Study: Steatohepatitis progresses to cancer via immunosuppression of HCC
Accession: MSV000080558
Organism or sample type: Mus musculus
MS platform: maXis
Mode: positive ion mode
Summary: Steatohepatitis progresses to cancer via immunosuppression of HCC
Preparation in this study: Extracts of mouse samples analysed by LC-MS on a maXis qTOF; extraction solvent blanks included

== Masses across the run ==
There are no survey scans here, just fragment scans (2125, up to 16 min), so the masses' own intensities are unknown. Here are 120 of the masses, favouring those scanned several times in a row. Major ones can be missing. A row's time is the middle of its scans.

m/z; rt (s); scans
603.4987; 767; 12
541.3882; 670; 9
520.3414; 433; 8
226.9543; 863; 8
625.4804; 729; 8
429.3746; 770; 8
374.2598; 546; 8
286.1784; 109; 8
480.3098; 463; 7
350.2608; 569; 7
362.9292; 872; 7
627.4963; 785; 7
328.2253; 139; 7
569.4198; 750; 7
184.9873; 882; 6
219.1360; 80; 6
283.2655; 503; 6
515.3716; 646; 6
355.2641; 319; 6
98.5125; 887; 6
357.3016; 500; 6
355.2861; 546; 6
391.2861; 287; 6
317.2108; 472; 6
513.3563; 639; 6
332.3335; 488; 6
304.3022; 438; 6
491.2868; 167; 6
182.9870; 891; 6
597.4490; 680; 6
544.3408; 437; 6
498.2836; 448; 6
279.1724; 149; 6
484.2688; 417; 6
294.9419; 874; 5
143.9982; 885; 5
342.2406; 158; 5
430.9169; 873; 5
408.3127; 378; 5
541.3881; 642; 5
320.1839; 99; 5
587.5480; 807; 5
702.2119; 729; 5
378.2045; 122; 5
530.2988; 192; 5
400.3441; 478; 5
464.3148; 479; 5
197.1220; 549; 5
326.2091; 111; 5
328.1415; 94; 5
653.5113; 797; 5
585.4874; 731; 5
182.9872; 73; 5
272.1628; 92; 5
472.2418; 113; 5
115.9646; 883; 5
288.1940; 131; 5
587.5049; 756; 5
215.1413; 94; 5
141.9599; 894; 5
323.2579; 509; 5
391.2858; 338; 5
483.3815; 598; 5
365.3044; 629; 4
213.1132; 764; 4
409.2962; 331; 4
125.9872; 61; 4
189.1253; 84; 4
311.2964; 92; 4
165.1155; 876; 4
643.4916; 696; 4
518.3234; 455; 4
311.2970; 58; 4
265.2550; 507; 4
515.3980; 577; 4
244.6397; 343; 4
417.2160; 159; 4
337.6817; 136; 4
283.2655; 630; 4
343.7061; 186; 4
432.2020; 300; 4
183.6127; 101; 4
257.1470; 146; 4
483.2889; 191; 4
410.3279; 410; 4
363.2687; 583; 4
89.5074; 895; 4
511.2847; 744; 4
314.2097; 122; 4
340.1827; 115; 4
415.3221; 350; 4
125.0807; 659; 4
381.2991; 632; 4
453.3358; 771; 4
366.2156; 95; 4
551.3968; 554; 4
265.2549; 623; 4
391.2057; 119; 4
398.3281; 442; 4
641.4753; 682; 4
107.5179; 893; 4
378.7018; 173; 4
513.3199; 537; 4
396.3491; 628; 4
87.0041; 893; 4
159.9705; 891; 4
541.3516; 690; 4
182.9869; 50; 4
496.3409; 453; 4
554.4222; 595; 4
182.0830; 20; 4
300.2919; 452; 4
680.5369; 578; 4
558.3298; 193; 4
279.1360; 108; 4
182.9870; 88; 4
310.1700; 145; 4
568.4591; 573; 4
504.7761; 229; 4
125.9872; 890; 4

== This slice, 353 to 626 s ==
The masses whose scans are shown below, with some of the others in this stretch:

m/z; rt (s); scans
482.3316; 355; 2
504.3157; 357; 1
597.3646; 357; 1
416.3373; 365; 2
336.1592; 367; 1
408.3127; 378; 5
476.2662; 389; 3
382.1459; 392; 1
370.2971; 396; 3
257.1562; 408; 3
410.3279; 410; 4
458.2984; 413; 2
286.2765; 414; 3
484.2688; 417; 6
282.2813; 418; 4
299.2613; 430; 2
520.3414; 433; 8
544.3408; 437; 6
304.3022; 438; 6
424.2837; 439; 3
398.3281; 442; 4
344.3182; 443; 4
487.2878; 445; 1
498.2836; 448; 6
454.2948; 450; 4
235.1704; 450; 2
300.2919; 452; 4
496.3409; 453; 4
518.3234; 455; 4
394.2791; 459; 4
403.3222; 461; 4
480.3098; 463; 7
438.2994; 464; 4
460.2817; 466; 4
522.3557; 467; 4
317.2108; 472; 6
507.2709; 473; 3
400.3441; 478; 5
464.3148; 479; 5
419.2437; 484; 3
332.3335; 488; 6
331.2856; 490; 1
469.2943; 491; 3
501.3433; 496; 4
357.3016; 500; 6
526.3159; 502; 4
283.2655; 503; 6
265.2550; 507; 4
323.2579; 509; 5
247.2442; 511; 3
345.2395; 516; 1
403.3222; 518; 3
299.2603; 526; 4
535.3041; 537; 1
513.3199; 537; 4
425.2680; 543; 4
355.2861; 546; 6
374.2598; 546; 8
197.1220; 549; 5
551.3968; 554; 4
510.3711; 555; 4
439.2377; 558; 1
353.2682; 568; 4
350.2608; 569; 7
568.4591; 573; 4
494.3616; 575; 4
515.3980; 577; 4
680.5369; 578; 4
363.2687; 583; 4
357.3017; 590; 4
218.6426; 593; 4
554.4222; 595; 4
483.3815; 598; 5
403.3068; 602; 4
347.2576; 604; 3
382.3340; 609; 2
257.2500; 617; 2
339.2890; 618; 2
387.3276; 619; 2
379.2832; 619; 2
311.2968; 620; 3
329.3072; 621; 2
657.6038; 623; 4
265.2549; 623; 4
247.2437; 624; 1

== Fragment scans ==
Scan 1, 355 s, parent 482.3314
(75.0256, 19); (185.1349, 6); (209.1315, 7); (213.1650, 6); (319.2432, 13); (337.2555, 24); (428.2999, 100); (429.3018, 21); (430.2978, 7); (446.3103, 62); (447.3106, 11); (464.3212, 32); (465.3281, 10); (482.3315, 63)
[M+H]+ of C27H47NO4S; a weak lead is CSCCNC(=O)CCC(C)C1CCC2C3C(O)CC4CC(O)CCC4(C)C3CC(O)C12C or something close to it. Class: Steroids and steroid derivatives.
Peak formulas, by exact mass: 75.0256 C3H7S+; 209.1315 C16H17+; 213.1650 C16H21+; 319.2432 C24H31+; 428.2999 C27H42NOS+ (3 H2O lost); 430.2978 C23H44NO4S+ (C4H4 lost); 446.3103 C27H44NO2S+ (2 H2O lost); 464.3212 C27H46NO3S+ (H2O lost); 482.3315 C27H48NO4S+ (precursor)
Chance of each structure for C27H47NO4S [M+H]+: CSCCNC(=O)CCC(C)C1CCC2C3C(O)CC4CC(O)CCC4(C)C3CC(O)C12C: 41%; CSCCNC(=O)CCC(C)C1CCC2C3C(O)C(O)C4CC(O)CCC4(C)C3CCC12C: 12%; something else: 47%

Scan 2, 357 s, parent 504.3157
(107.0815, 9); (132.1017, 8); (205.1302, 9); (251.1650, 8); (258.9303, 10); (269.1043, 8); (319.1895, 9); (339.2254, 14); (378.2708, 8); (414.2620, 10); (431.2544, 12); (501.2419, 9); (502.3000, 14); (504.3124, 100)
Elutes with scan 1, and the two masses fit one molecule, C27H47NO4S, as [M+H]+ there and [M+Na]+ here. So this ion is probably C27H47NNaO4S+.
Peak formulas, by exact mass: 132.1017 C6H14NO2+; 414.2620 C23H37NNaO4+ (C4H10S lost); 504.3124 C27H47NNaO4S+ (precursor)

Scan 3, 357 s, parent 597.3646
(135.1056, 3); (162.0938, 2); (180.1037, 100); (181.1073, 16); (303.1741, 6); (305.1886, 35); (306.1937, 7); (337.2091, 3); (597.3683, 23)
Likely Stercobilinogen, CCC1C(=O)NC(Cc2[nH]c(Cc3[nH]c(CC4NC(=O)C(C)C4CC)c(C)c3CCC(=O)O)c(CCC(=O)O)c2C)C1C (C33H48N4O6, [M+H]+). Class: Tetrapyrroles and derivatives.
Peak formulas, by exact mass: 180.1037 C10H14NO2+; 597.3683 C33H49N4O6+ (precursor)
Chance of each structure for C33H48N4O6 [M+H]+: Stercobilinogen, CCC1C(=O)NC(Cc2[nH]c(Cc3[nH]c(CC4NC(=O)C(C)C4CC)c(C)c3CCC(=O)O)c(CCC(=O)O)c2C)C1C: 70%; something else: 30%

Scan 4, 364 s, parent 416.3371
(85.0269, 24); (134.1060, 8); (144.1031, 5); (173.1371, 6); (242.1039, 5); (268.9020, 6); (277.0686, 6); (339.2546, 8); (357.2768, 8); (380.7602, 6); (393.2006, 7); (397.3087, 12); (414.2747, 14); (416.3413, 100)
Best ion formula, uncertain: C23H46NO5+. A better scan would help confirm this.

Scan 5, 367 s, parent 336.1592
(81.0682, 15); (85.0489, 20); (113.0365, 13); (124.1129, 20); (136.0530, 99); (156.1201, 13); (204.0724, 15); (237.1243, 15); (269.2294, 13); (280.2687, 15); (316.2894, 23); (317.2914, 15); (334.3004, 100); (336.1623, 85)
Unassigned.

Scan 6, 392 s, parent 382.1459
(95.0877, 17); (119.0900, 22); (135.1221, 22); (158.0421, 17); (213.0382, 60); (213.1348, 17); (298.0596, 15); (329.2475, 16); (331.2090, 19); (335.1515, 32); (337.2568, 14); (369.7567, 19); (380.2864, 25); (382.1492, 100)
Small ions: 95.0877 C7H11+.

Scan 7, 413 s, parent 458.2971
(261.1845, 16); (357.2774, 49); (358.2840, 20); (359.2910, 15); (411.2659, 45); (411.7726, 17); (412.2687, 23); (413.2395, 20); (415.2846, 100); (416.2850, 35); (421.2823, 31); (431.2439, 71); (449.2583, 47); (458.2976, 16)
Neutral losses: C2H2O to 416.2850, C2H7N to 413.2395.

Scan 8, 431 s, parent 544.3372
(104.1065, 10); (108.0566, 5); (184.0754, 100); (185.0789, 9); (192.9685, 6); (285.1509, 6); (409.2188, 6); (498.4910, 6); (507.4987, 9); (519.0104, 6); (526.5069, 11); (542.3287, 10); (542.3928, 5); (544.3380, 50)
Ion C28H51NO7P+, likely [M+H]+ of C28H50NO7P; structure open. A better scan would help confirm this.
Peak formulas, by exact mass: 104.1065 C5H14NO+; 544.3380 C28H51NO7P+ (precursor)

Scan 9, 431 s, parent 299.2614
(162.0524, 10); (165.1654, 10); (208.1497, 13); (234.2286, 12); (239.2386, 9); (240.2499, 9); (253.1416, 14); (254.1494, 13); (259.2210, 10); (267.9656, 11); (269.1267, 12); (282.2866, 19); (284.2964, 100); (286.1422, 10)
Best ion formula, uncertain: C18H35O3+. A better scan would help confirm this. Some main peaks are unassigned, so the spectrum may be mixed.

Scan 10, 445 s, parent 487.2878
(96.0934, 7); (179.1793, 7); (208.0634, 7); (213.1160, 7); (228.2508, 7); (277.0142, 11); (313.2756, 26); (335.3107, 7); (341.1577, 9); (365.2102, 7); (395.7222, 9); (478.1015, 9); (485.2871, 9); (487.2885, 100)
Best ion formula, uncertain: C25H44O7P+. This ion alone may not settle the call.

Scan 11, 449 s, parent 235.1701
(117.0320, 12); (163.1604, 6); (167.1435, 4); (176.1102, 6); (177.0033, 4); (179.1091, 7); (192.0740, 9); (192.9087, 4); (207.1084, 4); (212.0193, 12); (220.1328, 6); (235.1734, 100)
Best ion formula, uncertain: C15H23O2+. A better scan would help confirm this.

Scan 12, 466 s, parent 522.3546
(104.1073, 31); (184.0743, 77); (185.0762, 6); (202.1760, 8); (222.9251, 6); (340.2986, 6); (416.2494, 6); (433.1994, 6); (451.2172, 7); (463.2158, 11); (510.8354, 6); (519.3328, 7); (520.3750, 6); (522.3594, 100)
Best ion formula, uncertain: C26H53NO7P+. Class: Glycerophospholipids.
Peak formulas, by exact mass: 104.1073 C5H14NO+; 184.0743 C5H15NO4P+; 522.3594 C26H53NO7P+ (precursor)

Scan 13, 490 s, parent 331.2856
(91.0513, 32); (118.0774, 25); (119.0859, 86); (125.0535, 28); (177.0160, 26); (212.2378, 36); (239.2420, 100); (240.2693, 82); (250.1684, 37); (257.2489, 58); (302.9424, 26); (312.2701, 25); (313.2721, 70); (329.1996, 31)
Best ion formula, uncertain: C19H39O4+. Some main peaks are unassigned, so the spectrum may be mixed.

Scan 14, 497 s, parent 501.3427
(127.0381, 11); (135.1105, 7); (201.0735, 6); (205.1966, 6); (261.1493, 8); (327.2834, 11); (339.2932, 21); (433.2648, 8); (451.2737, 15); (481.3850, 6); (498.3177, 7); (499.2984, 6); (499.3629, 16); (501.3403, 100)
Best ion formula, uncertain: C27H49O8+. A better scan would help confirm this.

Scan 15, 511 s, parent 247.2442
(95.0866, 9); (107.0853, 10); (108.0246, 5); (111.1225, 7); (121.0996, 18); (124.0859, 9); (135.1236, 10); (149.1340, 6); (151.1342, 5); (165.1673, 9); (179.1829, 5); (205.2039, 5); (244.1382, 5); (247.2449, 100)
Best ion formula, uncertain: C18H31+.

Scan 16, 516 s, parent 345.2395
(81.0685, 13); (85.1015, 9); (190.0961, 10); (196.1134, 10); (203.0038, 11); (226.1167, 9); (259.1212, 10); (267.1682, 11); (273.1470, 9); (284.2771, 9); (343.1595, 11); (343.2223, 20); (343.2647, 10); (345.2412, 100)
Best ion formula, uncertain: C20H34NaO3+. This ion alone may not settle the call.

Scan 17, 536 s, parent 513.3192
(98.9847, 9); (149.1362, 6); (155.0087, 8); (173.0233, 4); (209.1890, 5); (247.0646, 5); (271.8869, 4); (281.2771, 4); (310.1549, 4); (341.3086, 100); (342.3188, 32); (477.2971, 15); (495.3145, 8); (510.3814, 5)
Probably LPG 18:0, C24H49O9P, as [M+H]+.
Peak formulas, by exact mass: 98.9847 H4O4P+; 209.1890 C14H25O+; 341.3086 C21H41O3+ (C3H9O6P lost); 477.2971 C24H46O7P+ (2 H2O lost); 495.3145 C24H48O8P+ (H2O lost)

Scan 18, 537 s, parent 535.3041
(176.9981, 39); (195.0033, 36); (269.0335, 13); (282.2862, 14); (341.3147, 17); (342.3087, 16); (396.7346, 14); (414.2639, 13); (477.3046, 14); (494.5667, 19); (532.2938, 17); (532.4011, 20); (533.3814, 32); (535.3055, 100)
Elutes with scan 17, and together they fit one molecule, C24H49O9P, as [M+H]+ there and [M+Na]+ here. The ion is then C24H49NaO9P+.

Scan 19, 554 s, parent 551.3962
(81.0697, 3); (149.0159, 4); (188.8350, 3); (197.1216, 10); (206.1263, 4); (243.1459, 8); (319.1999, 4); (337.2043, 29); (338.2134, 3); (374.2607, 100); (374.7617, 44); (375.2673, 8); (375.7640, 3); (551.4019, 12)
Best ion formula, uncertain: C31H56N2O4P+. This ion alone may not settle the call.
Peak formulas, by exact mass: 243.1459 C8H24N2O4P+; 551.4019 C31H56N2O4P+ (precursor)

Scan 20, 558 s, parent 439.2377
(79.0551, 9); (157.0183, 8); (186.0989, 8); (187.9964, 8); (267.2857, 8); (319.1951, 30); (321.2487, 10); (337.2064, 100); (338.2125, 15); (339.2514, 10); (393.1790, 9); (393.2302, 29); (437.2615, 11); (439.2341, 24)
Neutral losses: CH2O2 to 393.2302.

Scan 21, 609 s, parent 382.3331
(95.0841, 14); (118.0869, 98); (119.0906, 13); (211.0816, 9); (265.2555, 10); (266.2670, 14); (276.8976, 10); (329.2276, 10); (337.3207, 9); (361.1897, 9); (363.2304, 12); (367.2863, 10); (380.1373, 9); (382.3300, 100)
A weak lead: FA 18:1 amide of valine, C23H43NO3, [M+H]+.
Peak formulas, by exact mass: 118.0869 C5H12NO2+; 265.2555 C18H33O+ (C5H11NO2 lost); 382.3300 C23H44NO3+ (precursor)

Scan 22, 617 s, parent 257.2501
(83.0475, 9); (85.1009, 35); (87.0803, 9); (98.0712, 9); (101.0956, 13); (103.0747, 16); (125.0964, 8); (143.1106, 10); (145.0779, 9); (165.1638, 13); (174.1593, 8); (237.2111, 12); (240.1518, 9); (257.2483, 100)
Best ion formula, uncertain: C16H33O2+.

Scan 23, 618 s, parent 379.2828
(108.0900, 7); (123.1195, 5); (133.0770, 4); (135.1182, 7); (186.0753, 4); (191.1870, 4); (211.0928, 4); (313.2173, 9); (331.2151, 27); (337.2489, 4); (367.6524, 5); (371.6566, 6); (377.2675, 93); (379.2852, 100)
Small ions: 123.1195 C9H15+. Candidate ion formulas, none certain: C18H39N2O6+ 0.15.

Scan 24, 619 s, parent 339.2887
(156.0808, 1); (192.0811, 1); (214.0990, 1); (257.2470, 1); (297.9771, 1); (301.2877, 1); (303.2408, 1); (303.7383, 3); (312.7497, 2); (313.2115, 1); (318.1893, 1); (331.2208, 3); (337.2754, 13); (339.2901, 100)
Best ion formula, uncertain: C21H39O3+. A better scan would help confirm this.

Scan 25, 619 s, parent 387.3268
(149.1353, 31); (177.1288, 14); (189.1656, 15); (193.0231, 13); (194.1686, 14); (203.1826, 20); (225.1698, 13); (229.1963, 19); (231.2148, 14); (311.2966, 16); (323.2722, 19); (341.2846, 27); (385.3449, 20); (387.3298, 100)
Best ion formula, uncertain: C26H43O2+. A better scan would help confirm this.
Peak formulas, by exact mass: 149.1353 C11H17+; 177.1288 C12H17O+; 189.1656 C14H21+ (C12H22O2 lost); 203.1826 C15H23+ (C11H20O2 lost); 229.1963 C17H25+ (C9H18O2 lost); 231.2148 C17H27+ (C9H16O2 lost); 311.2966 C20H39O2+ (C6H4 lost); 323.2722 C24H35+; 341.2846 C24H37O+ (C2H6O lost); 387.3298 C26H43O2+ (precursor)
Chance of each structure: CCOC(=O)CCC(C)C1CCC2C3CCC4CC(O)CCC4(C)C3CCC12C as [M+H-H2O]+: 26%; COC(=O)CCC(C)C1CCC2C3CCC4CC(C)CCC4(C)C3=CCC12C as [M+H]+: 6%; Dihomolithocholic acid, CC(CCCCC(=O)O)C1CCC2C3CCC4CC(O)CCC4(C)C3CCC12C as [M+H-H2O]+: 5%; CCOC(=O)C=CC(C)C1CCC2C3CCC4CCCCC4(C)C3CCC12C as [M+H]+: 3%; something else: 60%

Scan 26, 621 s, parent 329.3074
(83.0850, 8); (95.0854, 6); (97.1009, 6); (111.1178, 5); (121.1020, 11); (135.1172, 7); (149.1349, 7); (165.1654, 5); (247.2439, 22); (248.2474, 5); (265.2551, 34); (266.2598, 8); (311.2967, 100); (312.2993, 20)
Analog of Methyl 12-hydroxyoctadecanoate (CCCCCCC(O)CCCCCCCCCCC(=O)OC); mass difference +14.0157, +CH2. So [M+H]+ of C20H40O3. Likely change: one more CH2 (methylated form or homolog). Treat the relationship as a lead only.
Peak formulas, by exact mass: 83.0850 C6H11+; 95.0854 C7H11+; 97.1009 C7H13+; 111.1178 C8H15+; 121.1020 C9H13+; 135.1172 C10H15+; 149.1349 C11H17+; 165.1654 C12H21+; 247.2439 C18H31+; 265.2551 C18H33O+; 311.2967 C20H39O2+ (H2O lost)

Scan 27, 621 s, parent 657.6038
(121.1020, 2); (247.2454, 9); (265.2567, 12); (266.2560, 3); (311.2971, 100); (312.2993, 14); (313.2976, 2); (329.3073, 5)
Elutes with scan 26, and the two masses fit one molecule, C20H40O3, as [M+H]+ there and [2M+H]+ here. So this ion is probably C40H81O6+.
Peak formulas, by exact mass: 247.2454 C18H31+; 265.2567 C18H33O+; 311.2971 C20H39O2+; 329.3073 C20H41O3+

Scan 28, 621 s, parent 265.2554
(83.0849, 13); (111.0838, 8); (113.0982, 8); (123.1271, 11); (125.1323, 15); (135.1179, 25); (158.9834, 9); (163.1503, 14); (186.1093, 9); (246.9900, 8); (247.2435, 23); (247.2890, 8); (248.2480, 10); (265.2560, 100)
Ion formula C18H33O+; adduct and structure open. Possibly formed in the source.
Peak formulas, by exact mass: 83.0849 C6H11+ (C12H22O lost); 113.0982 C7H13O+ (C11H20 lost); 125.1323 C9H17+ (C9H16O lost); 135.1179 C10H15+ (C8H18O lost); 163.1503 C12H19+ (C6H14O lost); 247.2435 C18H31+ (H2O lost); 265.2560 C18H33O+ (precursor)

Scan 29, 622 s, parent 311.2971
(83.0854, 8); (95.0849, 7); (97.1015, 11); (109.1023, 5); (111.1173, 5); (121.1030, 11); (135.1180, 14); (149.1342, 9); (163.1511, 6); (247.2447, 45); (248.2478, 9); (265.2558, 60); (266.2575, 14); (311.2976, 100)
Comes out with scan 26, and the two masses fit one molecule, C20H40O3, as [M+H]+ there and [M+H-H2O]+ here. Going by this scan only: [M+H]+ of FA 18:1 ethyl ester, C20H38O2; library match, given at the level the spectrum supports. The chain is known only by its carbons and double bonds. Belongs to fatty acid ester.
Peak formulas, by exact mass: 83.0854 C6H11+; 95.0849 C7H11+; 97.1015 C7H13+; 109.1023 C8H13+; 111.1173 C8H15+; 121.1030 C9H13+; 135.1180 C10H15+; 149.1342 C11H17+; 163.1511 C12H19+; 247.2447 C18H31+; 265.2558 C18H33O+ (C2H6O lost); 311.2976 C20H39O2+ (precursor)

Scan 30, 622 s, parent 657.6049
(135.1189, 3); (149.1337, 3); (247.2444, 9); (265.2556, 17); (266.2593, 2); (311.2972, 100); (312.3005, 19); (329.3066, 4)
Elutes with scan 26, and together they fit one molecule, C20H40O3, as [M+H]+ there and [2M+H]+ here. So this ion is probably C40H81O6+.
Peak formulas, by exact mass: 247.2444 C18H31+; 265.2556 C18H33O+; 311.2972 C20H39O2+; 329.3066 C20H41O3+

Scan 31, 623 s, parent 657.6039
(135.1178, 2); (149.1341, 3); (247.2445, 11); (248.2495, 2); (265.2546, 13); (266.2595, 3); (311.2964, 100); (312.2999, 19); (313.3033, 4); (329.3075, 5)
Elutes with scan 26, and the two masses fit one molecule, C20H40O3, as [M+H]+ there and [2M+H]+ here. So this ion is probably C40H81O6+.
Peak formulas, by exact mass: 247.2445 C18H31+; 265.2546 C18H33O+; 311.2964 C20H39O2+; 329.3075 C20H41O3+

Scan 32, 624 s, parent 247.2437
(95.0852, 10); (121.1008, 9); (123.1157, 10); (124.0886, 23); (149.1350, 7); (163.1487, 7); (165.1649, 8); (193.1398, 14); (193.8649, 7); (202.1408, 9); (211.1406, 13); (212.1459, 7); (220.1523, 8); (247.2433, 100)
Best ion formula, uncertain: C18H31+.

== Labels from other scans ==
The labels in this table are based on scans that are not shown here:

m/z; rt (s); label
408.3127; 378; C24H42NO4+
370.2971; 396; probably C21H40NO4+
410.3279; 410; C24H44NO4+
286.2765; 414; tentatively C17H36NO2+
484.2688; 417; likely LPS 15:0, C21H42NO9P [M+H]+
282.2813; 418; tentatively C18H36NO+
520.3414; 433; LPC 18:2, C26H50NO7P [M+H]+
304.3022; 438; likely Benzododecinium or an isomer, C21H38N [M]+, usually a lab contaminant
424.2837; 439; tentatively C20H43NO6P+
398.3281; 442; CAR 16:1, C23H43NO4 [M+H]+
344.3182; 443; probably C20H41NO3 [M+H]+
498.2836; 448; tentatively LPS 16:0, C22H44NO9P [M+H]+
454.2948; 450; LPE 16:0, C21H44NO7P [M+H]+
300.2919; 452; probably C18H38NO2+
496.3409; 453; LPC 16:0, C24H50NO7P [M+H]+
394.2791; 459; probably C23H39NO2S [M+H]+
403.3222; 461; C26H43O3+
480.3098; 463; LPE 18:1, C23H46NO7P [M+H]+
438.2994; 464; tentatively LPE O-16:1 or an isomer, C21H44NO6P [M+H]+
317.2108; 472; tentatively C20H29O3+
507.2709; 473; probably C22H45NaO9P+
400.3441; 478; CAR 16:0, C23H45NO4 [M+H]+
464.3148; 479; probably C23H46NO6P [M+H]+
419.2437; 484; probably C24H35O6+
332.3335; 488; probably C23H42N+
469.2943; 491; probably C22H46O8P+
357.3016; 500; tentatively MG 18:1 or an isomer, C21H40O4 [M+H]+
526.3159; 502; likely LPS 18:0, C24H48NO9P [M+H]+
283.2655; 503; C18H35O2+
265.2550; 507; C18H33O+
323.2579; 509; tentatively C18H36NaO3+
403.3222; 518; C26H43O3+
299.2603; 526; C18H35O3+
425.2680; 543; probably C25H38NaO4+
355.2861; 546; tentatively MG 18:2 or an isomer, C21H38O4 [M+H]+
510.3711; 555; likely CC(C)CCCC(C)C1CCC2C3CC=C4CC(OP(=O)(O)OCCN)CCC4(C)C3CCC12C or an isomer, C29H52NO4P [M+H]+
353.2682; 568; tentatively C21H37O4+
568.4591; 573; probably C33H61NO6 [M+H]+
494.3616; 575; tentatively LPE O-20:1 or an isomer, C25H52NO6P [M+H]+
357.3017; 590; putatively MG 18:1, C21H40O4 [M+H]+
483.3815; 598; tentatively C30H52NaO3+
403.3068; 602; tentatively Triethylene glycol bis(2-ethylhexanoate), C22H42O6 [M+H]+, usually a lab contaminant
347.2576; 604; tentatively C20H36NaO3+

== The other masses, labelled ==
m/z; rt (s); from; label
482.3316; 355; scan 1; tentatively CSCCNC(=O)CCC(C)C1CCC2C3C(O)CC4CC(O)CCC4(C)C3CC(O)C12C or an isomer, C27H47NO4S [M+H]+
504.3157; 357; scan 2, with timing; probably [M+Na]+ of the molecule that gives 482.3316 (C27H47NO4S)
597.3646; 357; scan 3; likely Stercobilinogen, C33H48N4O6 [M+H]+
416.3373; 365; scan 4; tentatively C23H46NO5+
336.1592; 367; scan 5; unknown
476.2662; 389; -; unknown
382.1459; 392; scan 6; unknown
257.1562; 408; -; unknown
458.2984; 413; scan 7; unknown
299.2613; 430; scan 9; tentatively C18H35O3+ (the spectrum may be mixed)
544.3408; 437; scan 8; probably C28H50NO7P [M+H]+
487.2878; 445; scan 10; tentatively C25H44O7P+
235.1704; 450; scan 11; tentatively C15H23O2+
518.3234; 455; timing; probably [M+Na]+ of the molecule that gives 496.3409 (LPC 16:0)
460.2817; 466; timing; probably [M+Na]+ of the molecule that gives 438.2994 (tentatively LPE O-16:1 or an isomer)
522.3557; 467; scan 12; tentatively C26H53NO7P+
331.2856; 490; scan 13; tentatively C19H39O4+ (the spectrum may be mixed)
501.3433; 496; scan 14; tentatively C27H49O8+
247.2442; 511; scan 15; tentatively C18H31+
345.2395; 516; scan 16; tentatively C20H34NaO3+
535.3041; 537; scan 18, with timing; probably [M+Na]+ of the molecule that gives 513.3199 (likely LPG 18:0)
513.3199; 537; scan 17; likely LPG 18:0, C24H49O9P [M+H]+
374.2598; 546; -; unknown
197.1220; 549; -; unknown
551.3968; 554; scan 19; tentatively C31H56N2O4P+
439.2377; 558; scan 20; unknown
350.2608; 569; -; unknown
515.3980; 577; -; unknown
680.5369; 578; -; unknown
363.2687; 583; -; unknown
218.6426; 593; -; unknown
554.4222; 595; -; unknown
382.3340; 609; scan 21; tentatively FA 18:1 amide of valine, C23H43NO3 [M+H]+
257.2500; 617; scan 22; tentatively C16H33O2+
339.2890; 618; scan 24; tentatively C21H39O3+
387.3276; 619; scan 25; tentatively C26H43O2+
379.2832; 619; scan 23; unknown
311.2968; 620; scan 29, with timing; putatively FA 18:1 ethyl ester, C20H38O2 [M+H]+, though it may just be [M+H-H2O]+ of the molecule that gives 329.3072 (C20H40O3)
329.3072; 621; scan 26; probably C20H40O3 [M+H]+
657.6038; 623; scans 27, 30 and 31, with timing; probably [2M+H]+ of the molecule that gives 329.3072 (C20H40O3)
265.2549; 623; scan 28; C18H33O+
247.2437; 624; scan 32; tentatively C18H31+

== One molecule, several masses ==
- At 355 s, 2 masses probably come from one molecule, tentatively CSCCNC(=O)CCC(C)C1CCC2C3C(O)CC4CC(O)CCC4(C)C3CC(O)C12C or an isomer (C27H47NO4S): 482.3316 [M+H]+ and 504.3157 [M+Na]+.
- At 453 s, 2 masses probably come from one molecule, LPC 16:0 (C24H50NO7P): 496.3409 [M+H]+ and 518.3234 [M+Na]+.
- At 464 s, 2 masses probably come from one molecule, tentatively LPE O-16:1 or an isomer (C21H44NO6P): 438.2994 [M+H]+ and 460.2817 [M+Na]+.
- At 537 s, 2 masses probably come from one molecule, likely LPG 18:0 (C24H49O9P): 513.3199 [M+H]+ and 535.3041 [M+Na]+.
- At 621 s, 2 masses probably come from one molecule, C20H40O3: 329.3072 [M+H]+ and 657.6038 [2M+H]+.